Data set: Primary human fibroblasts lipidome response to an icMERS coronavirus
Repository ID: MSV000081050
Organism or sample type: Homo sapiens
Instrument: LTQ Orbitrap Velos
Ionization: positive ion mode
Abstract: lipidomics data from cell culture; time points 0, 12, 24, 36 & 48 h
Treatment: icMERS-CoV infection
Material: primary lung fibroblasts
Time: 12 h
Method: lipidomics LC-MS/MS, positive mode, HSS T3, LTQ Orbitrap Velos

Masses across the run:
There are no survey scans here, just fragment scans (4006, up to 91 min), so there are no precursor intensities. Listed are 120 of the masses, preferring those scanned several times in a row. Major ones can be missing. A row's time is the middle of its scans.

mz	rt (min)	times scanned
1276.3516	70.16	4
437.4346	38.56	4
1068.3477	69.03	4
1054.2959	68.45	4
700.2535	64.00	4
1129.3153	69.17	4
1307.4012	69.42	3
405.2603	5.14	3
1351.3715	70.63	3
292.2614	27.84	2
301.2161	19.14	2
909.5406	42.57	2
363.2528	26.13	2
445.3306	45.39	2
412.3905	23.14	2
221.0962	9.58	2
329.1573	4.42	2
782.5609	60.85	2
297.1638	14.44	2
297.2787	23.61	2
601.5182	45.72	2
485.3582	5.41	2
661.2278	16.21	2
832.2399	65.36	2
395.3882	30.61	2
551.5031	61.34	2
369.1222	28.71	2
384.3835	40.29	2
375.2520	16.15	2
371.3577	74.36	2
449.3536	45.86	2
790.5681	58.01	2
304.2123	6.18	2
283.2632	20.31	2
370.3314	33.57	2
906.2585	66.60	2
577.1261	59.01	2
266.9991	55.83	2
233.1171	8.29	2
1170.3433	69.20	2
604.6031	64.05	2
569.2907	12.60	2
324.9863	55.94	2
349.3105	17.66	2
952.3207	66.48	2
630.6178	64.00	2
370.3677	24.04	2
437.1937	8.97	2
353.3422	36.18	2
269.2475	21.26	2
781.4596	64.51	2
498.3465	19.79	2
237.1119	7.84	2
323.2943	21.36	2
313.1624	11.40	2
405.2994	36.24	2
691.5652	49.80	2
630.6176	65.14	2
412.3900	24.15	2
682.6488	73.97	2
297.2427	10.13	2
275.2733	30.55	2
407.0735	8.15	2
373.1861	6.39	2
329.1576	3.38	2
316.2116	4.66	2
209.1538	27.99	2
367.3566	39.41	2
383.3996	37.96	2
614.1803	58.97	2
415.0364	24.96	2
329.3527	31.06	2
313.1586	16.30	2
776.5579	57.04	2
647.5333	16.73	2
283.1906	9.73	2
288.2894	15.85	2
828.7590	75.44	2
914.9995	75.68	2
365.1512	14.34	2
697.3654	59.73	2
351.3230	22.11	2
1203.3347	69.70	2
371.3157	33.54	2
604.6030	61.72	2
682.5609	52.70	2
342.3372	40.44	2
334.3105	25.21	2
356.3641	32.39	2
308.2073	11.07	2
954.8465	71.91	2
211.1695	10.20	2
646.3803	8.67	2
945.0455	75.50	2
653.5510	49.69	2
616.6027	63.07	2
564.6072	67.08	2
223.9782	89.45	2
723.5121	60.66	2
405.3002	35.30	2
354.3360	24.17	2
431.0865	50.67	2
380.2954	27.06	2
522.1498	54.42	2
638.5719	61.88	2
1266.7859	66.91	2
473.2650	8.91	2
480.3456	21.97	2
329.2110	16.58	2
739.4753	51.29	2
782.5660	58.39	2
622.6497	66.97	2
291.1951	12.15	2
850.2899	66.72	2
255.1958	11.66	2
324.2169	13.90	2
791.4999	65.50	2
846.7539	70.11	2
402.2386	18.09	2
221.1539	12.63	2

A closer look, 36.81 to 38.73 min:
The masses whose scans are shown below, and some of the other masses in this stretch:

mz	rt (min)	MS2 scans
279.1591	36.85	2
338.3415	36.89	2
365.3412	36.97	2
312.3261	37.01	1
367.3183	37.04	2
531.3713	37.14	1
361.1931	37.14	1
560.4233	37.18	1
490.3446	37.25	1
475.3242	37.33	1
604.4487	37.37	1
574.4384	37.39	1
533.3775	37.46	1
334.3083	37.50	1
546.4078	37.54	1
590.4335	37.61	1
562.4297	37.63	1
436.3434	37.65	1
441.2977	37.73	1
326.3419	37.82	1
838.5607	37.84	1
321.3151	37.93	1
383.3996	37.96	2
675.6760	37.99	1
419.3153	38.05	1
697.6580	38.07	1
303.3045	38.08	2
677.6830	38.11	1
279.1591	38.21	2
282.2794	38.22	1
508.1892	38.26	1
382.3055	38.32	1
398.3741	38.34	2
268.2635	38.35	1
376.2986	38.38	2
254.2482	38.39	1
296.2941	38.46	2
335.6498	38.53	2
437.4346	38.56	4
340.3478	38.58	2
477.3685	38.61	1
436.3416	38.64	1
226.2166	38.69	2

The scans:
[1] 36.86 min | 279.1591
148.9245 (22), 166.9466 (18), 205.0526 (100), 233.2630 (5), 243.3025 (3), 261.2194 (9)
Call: The ion is C16H23O4+. This scan alone may not settle the call. Some main peaks are unassigned, so the spectrum may be mixed.

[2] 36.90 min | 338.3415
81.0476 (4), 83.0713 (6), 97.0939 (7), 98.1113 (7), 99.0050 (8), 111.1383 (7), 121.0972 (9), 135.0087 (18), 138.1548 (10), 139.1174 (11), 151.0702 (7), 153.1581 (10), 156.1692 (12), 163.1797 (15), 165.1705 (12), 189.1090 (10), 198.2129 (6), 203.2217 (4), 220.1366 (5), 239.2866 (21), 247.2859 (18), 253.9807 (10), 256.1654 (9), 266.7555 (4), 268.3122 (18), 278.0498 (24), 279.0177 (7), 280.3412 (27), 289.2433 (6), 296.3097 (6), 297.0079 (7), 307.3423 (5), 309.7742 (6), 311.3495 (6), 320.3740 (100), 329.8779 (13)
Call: The ion is C22H44NO+. This scan alone may not settle the call.

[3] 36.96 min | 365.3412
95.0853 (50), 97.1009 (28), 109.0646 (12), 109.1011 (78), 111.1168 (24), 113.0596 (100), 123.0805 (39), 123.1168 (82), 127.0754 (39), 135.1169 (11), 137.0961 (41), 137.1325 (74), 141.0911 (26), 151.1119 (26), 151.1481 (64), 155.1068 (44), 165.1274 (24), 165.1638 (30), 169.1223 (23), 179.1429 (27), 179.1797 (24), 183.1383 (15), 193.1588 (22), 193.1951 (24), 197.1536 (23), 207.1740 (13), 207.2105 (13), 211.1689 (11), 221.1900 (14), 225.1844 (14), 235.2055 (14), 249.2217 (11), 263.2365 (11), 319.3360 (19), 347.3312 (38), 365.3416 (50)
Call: The ion is C24H45O2+.
Peak formulas, by exact mass:
- 95.0853 = C7H11+
- 97.1009 = C7H13+
- 109.0646 = C7H9O+
- 109.1011 = C8H13+
- 111.1168 = C8H15+
- 113.0596 = C6H9O2+
- 123.0805 = C8H11O+
- 123.1168 = C9H15+
- 127.0754 = C7H11O2+
- 135.1169 = C10H15+
- 137.0961 = C9H13O+
- 137.1325 = C10H17+
- 141.0911 = C8H13O2+
- 151.1119 = C10H15O+
- 151.1481 = C11H19+
- 155.1068 = C9H15O2+
- 165.1274 = C11H17O+
- 165.1638 = C12H21+
- 169.1223 = C10H17O2+
- 179.1429 = C12H19O+
- 179.1797 = C13H23+
- 183.1383 = C11H19O2+
- 193.1588 = C13H21O+
- 193.1951 = C14H25+
- 197.1536 = C12H21O2+
- 207.1740 = C14H23O+
- 207.2105 = C15H27+
- 211.1689 = C13H23O2+
- 221.1900 = C15H25O+
- 225.1844 = C14H25O2+
- 235.2055 = C16H27O+
- 249.2217 = C17H29O+
- 263.2365 = C18H31O+
- 319.3360 = C23H43+ (CH2O2 lost)
- 347.3312 = C24H43O+ (H2O lost)
- 365.3416 = C24H45O2+ precursor

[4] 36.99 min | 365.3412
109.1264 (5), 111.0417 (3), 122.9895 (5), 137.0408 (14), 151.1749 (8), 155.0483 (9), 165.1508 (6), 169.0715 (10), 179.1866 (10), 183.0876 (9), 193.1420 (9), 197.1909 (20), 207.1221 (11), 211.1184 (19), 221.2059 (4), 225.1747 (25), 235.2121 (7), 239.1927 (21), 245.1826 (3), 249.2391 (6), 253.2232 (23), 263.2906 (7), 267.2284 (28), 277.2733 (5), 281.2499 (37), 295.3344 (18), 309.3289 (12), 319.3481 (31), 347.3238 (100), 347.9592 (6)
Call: The ion is C24H45O2+. This scan alone may not settle the call. Some main peaks are unassigned, so the spectrum may be mixed.

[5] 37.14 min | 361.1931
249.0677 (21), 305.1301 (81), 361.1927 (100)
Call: Tentative composition C21H30O3P+. Likely class: Benzene and substituted derivatives.
Chance of each structure for C21H29O3P [M+H]+:
- CC(C)(C)c1ccc(OP(C)(=O)Oc2ccc(C(C)(C)C)cc2)cc1 0.10
- CC(C)(C)c1ccccc1OP(C)(=O)Oc1ccccc1C(C)(C)C (in silico) 0.03
- other 0.87
Peak formulas, by exact mass:
- 249.0677 = C13H14O3P+
- 305.1301 = C17H22O3P+ (C4H8 lost)
- 361.1927 = C21H30O3P+ precursor

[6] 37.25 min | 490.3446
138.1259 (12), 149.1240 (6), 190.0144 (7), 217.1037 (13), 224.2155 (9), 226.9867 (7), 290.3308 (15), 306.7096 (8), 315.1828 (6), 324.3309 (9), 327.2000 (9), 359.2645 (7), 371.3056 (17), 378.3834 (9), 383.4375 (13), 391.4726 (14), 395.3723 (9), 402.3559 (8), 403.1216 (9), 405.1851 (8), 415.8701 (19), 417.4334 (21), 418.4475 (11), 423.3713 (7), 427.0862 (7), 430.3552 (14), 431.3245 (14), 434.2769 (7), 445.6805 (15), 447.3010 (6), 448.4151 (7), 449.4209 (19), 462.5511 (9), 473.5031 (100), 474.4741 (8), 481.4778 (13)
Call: Tentative composition C29H49NO3P+. Another ion of the same compound would help confirm this. Some main peaks are unassigned, so the spectrum may be mixed.

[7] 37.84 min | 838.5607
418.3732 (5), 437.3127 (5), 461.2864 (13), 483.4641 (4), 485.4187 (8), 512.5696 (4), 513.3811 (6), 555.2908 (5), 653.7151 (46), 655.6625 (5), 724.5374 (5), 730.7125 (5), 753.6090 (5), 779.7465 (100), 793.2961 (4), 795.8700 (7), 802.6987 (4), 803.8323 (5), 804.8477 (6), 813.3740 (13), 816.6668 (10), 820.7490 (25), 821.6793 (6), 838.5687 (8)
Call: Tentative composition C46H81NO10P+. This scan alone may not settle the call. Some main peaks are unassigned, so the spectrum may be mixed.

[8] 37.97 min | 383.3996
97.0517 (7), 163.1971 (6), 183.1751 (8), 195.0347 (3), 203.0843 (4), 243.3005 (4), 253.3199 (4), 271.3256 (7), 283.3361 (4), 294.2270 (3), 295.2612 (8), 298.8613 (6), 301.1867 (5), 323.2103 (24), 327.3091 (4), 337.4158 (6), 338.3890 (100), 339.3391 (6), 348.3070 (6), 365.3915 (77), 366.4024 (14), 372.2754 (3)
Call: Tentative composition C24H51N2O+.

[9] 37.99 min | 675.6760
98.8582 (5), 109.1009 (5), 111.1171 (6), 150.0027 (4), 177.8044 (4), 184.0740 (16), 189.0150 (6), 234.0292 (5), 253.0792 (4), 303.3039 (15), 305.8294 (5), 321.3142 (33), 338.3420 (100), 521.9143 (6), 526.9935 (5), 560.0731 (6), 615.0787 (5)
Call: Probably FA 22:1 amide, C22H43NO, as [2M+H]+. Another ion of the same compound would help confirm this.
Peak formulas, by exact mass:
- 109.1009 = C8H13+
- 111.1171 = C8H15+
- 303.3039 = C22H39+
- 321.3142 = C22H41O+
- 338.3420 = C22H44NO+

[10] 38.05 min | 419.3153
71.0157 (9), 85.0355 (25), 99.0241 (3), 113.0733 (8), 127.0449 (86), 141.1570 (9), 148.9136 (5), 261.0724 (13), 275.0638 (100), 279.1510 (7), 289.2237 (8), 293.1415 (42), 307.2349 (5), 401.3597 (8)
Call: Tentative composition C26H43O4+. This scan alone may not settle the call. Some main peaks are unassigned, so the spectrum may be mixed.

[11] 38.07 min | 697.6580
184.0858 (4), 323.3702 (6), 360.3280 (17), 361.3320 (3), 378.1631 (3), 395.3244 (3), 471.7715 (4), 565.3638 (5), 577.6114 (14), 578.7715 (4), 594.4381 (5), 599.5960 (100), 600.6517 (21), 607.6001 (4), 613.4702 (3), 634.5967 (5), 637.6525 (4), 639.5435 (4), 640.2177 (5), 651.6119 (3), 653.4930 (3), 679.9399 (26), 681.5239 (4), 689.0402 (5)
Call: Appears at about the same time as scan 9, and the two masses fit one molecule, C22H43NO, as [2M+H]+ there and [2M+Na]+ here. Probably FA 22:1 amide, C22H43NO, as [2M+Na]+. Another ion of the same compound would help confirm this.

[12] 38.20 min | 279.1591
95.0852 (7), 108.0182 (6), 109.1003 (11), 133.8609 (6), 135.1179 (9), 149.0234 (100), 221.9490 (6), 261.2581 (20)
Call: Likely formula C16H22O4 ([M+H]+, ion C16H23O4+). Likely class: Benzene and substituted derivatives.
Peak formulas, by exact mass:
- 95.0852 = C7H11+
- 109.1003 = C8H13+
- 149.0234 = C8H5O3+

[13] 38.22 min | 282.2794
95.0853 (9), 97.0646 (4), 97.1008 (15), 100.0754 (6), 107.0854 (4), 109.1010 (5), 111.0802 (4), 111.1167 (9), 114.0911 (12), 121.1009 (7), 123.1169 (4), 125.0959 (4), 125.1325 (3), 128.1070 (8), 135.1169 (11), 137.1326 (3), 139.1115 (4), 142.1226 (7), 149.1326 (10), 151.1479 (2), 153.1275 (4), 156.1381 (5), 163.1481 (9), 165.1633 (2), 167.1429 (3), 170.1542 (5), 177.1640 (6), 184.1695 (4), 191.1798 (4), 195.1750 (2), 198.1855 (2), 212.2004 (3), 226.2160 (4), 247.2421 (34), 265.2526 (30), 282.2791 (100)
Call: Tentatively the lipid FA 18:1 amide (C18H35NO, [M+H]+).
Peak formulas, by exact mass:
- 95.0853 = C7H11+
- 97.0646 = C6H9O+
- 97.1008 = C7H13+
- 100.0754 = C5H10NO+
- 107.0854 = C8H11+
- 109.1010 = C8H13+
- 111.0802 = C7H11O+
- 111.1167 = C8H15+
- 114.0911 = C6H12NO+
- 121.1009 = C9H13+
- 123.1169 = C9H15+
- 125.0959 = C8H13O+
- 125.1325 = C9H17+
- 128.1070 = C7H14NO+
- 135.1169 = C10H15+
- 137.1326 = C10H17+
- 139.1115 = C9H15O+
- 142.1226 = C8H16NO+
- 149.1326 = C11H17+
- 151.1479 = C11H19+
- 153.1275 = C10H17O+
- 156.1381 = C9H18NO+
- 165.1633 = C12H21+
- 167.1429 = C11H19O+
- 170.1542 = C10H20NO+
- 184.1695 = C11H22NO+ (C7H14 lost)
- 195.1750 = C13H23O+ (C5H13N lost)
- 198.1855 = C12H24NO+ (C6H12 lost)
- 212.2004 = C13H26NO+ (C5H10 lost)
- 226.2160 = C14H28NO+ (C4H8 lost)
- 247.2421 = C18H31+ (H2O + NH3 lost)
- 265.2526 = C18H33O+ (NH3 lost)
- 282.2791 = C18H36NO+ precursor

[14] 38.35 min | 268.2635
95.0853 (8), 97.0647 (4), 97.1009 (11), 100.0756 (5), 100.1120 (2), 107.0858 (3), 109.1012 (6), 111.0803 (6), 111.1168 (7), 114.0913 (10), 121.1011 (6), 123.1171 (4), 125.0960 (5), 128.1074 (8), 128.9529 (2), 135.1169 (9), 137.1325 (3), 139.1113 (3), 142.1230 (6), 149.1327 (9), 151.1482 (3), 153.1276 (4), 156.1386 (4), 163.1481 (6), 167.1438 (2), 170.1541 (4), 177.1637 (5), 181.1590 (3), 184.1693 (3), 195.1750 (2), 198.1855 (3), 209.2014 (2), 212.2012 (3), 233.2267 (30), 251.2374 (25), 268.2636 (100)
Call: Tentatively the lipid FA 17:1 amide (C17H33NO, [M+H]+).
Peak formulas, by exact mass:
- 95.0853 = C7H11+
- 97.0647 = C6H9O+
- 97.1009 = C7H13+
- 100.0756 = C5H10NO+
- 100.1120 = C6H14N+
- 107.0858 = C8H11+
- 109.1012 = C8H13+
- 111.0803 = C7H11O+
- 111.1168 = C8H15+
- 114.0913 = C6H12NO+
- 121.1011 = C9H13+
- 123.1171 = C9H15+
- 125.0960 = C8H13O+
- 128.1074 = C7H14NO+
- 135.1169 = C10H15+
- 137.1325 = C10H17+
- 139.1113 = C9H15O+
- 142.1230 = C8H16NO+
- 151.1482 = C11H19+
- 153.1276 = C10H17O+
- 156.1386 = C9H18NO+
- 167.1438 = C11H19O+
- 170.1541 = C10H20NO+ (C7H14 lost)
- 181.1590 = C12H21O+ (C5H13N lost)
- 184.1693 = C11H22NO+ (C6H12 lost)
- 195.1750 = C13H23O+ (C4H11N lost)
- 198.1855 = C12H24NO+ (C5H10 lost)
- 212.2012 = C13H26NO+ (C4H8 lost)
- 233.2267 = C17H29+ (H2O + NH3 lost)
- 251.2374 = C17H31O+ (NH3 lost)
- 268.2636 = C17H34NO+ precursor

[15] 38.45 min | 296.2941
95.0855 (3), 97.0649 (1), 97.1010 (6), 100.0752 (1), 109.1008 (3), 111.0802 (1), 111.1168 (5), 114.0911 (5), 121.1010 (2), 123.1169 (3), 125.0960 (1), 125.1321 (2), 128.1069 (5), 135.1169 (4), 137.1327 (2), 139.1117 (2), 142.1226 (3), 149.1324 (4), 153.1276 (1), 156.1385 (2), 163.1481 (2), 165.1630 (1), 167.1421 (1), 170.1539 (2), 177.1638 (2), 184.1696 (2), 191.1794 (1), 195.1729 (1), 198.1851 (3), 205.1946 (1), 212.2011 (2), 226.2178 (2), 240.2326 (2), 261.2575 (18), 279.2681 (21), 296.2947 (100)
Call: The ion is C19H38NO+.
Peak formulas, by exact mass:
- 95.0855 = C7H11+
- 97.0649 = C6H9O+
- 97.1010 = C7H13+
- 100.0752 = C5H10NO+
- 109.1008 = C8H13+
- 111.0802 = C7H11O+
- 111.1168 = C8H15+
- 114.0911 = C6H12NO+
- 121.1010 = C9H13+
- 123.1169 = C9H15+
- 125.0960 = C8H13O+
- 125.1321 = C9H17+
- 128.1069 = C7H14NO+
- 135.1169 = C10H15+
- 137.1327 = C10H17+
- 139.1117 = C9H15O+
- 142.1226 = C8H16NO+
- 149.1324 = C11H17+
- 153.1276 = C10H17O+
- 156.1385 = C9H18NO+
- 165.1630 = C12H21+
- 167.1421 = C11H19O+
- 170.1539 = C10H20NO+
- 184.1696 = C11H22NO+
- 198.1851 = C12H24NO+ (C7H14 lost)
- 212.2011 = C13H26NO+ (C6H12 lost)
- 240.2326 = C15H30NO+ (C4H8 lost)
- 261.2575 = C19H33+ (H2O + NH3 lost)
- 279.2681 = C19H35O+ (NH3 lost)
- 296.2947 = C19H38NO+ precursor

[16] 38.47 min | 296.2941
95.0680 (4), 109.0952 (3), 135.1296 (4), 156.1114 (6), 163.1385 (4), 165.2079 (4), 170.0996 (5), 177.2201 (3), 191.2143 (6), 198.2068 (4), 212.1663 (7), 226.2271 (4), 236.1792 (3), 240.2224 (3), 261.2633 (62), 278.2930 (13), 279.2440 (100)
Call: The ion is C19H38NO+. This scan alone may not settle the call. Some main peaks are unassigned, so the spectrum may be mixed.

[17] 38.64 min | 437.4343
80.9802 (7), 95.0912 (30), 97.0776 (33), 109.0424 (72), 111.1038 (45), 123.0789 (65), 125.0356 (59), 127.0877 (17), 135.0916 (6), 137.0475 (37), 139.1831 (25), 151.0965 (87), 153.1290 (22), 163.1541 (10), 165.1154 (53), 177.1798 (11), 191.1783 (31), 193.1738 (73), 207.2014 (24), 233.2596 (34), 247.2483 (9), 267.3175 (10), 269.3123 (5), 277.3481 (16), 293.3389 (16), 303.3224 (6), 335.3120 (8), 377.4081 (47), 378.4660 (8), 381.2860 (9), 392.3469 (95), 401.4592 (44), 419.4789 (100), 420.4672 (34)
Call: The ion is C29H57O2+. This scan alone may not settle the call. Some main peaks are unassigned, so the spectrum may be mixed.

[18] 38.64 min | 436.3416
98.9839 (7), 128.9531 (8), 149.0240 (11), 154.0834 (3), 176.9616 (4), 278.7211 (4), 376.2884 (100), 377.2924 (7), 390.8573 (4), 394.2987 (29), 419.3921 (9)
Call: The ion is C26H46NO4+. This scan alone may not settle the call.

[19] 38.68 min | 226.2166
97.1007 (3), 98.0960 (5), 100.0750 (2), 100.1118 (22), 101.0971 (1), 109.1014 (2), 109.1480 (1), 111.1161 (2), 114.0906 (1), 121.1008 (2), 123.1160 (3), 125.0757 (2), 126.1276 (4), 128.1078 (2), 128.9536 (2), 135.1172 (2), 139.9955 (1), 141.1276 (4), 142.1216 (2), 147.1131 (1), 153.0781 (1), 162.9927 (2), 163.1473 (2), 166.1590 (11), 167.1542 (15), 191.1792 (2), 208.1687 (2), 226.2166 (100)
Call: Likely formula C14H27NO ([M+H]+, ion C14H28NO+).
Peak formulas, by exact mass:
- 97.1007 = C7H13+
- 98.0960 = C6H12N+
- 100.0750 = C5H10NO+
- 100.1118 = C6H14N+
- 109.1014 = C8H13+
- 111.1161 = C8H15+
- 114.0906 = C6H12NO+
- 121.1008 = C9H13+
- 123.1160 = C9H15+
- 126.1276 = C8H16N+
- 128.1078 = C7H14NO+ (C7H14 lost)
- 141.1276 = C9H17O+ (C5H11N lost)
- 163.1473 = C12H19+
- 166.1590 = C11H20N+ (C3H8O lost)
- 191.1792 = C14H23+ (H2O + NH3 lost)
- 226.2166 = C14H28NO+ precursor

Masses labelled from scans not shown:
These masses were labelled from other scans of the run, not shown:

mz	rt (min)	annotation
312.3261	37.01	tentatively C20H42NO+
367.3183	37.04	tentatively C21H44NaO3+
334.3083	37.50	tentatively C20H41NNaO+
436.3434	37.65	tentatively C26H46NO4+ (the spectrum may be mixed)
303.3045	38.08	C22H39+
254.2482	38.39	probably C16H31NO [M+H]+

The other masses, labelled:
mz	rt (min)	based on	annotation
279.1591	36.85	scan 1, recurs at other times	probably C16H23O4+ (the spectrum may be mixed) (perhaps background, or a peak's tail)
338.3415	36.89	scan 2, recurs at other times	probably C22H44NO+ (perhaps background, or a peak's tail)
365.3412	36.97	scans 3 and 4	C24H45O2+
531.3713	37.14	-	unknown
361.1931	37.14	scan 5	tentatively C21H30O3P+
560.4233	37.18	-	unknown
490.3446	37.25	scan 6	tentatively C29H49NO3P+ (the spectrum may be mixed)
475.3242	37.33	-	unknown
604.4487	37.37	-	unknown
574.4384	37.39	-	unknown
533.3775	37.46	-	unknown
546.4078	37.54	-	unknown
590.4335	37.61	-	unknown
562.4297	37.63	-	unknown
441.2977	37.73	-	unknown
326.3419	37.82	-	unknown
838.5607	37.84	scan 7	tentatively C46H81NO10P+ (the spectrum may be mixed)
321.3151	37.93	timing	probably [M+H-NH3]+ of the molecule that gives 675.6760 (likely FA 22:1 amide), usually a lab contaminant
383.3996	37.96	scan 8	tentatively C24H51N2O+
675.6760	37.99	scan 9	likely FA 22:1 amide, C22H43NO [2M+H]+, usually a lab contaminant
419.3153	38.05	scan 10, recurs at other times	tentatively C26H43O4+ (the spectrum may be mixed) (perhaps background, or a peak's tail)
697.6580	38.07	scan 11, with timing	probably [2M+Na]+ of the molecule that gives 675.6760 (likely FA 22:1 amide), usually a lab contaminant
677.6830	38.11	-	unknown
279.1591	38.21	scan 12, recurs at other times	probably C16H22O4 [M+H]+ (perhaps background, or a peak's tail)
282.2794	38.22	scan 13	tentatively FA 18:1 amide, C18H35NO [M+H]+, usually a lab contaminant
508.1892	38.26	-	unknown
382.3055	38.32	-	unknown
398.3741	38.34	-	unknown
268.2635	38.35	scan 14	tentatively FA 17:1 amide, C17H33NO [M+H]+, usually a lab contaminant
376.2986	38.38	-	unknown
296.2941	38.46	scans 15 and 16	C19H38NO+
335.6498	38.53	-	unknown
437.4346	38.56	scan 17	probably C29H57O2+ (the spectrum may be mixed)
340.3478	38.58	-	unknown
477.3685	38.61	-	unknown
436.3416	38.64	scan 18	probably C26H46NO4+
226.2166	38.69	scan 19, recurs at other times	probably C14H27NO [M+H]+ (perhaps background, or a peak's tail)

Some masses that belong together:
- At 37.99 min, 3 masses probably come from one molecule, likely FA 22:1 amide (C22H43NO), usually a lab contaminant: 675.6760 [2M+H]+, 697.6580 [2M+Na]+ and 321.3151 [M+H-NH3]+.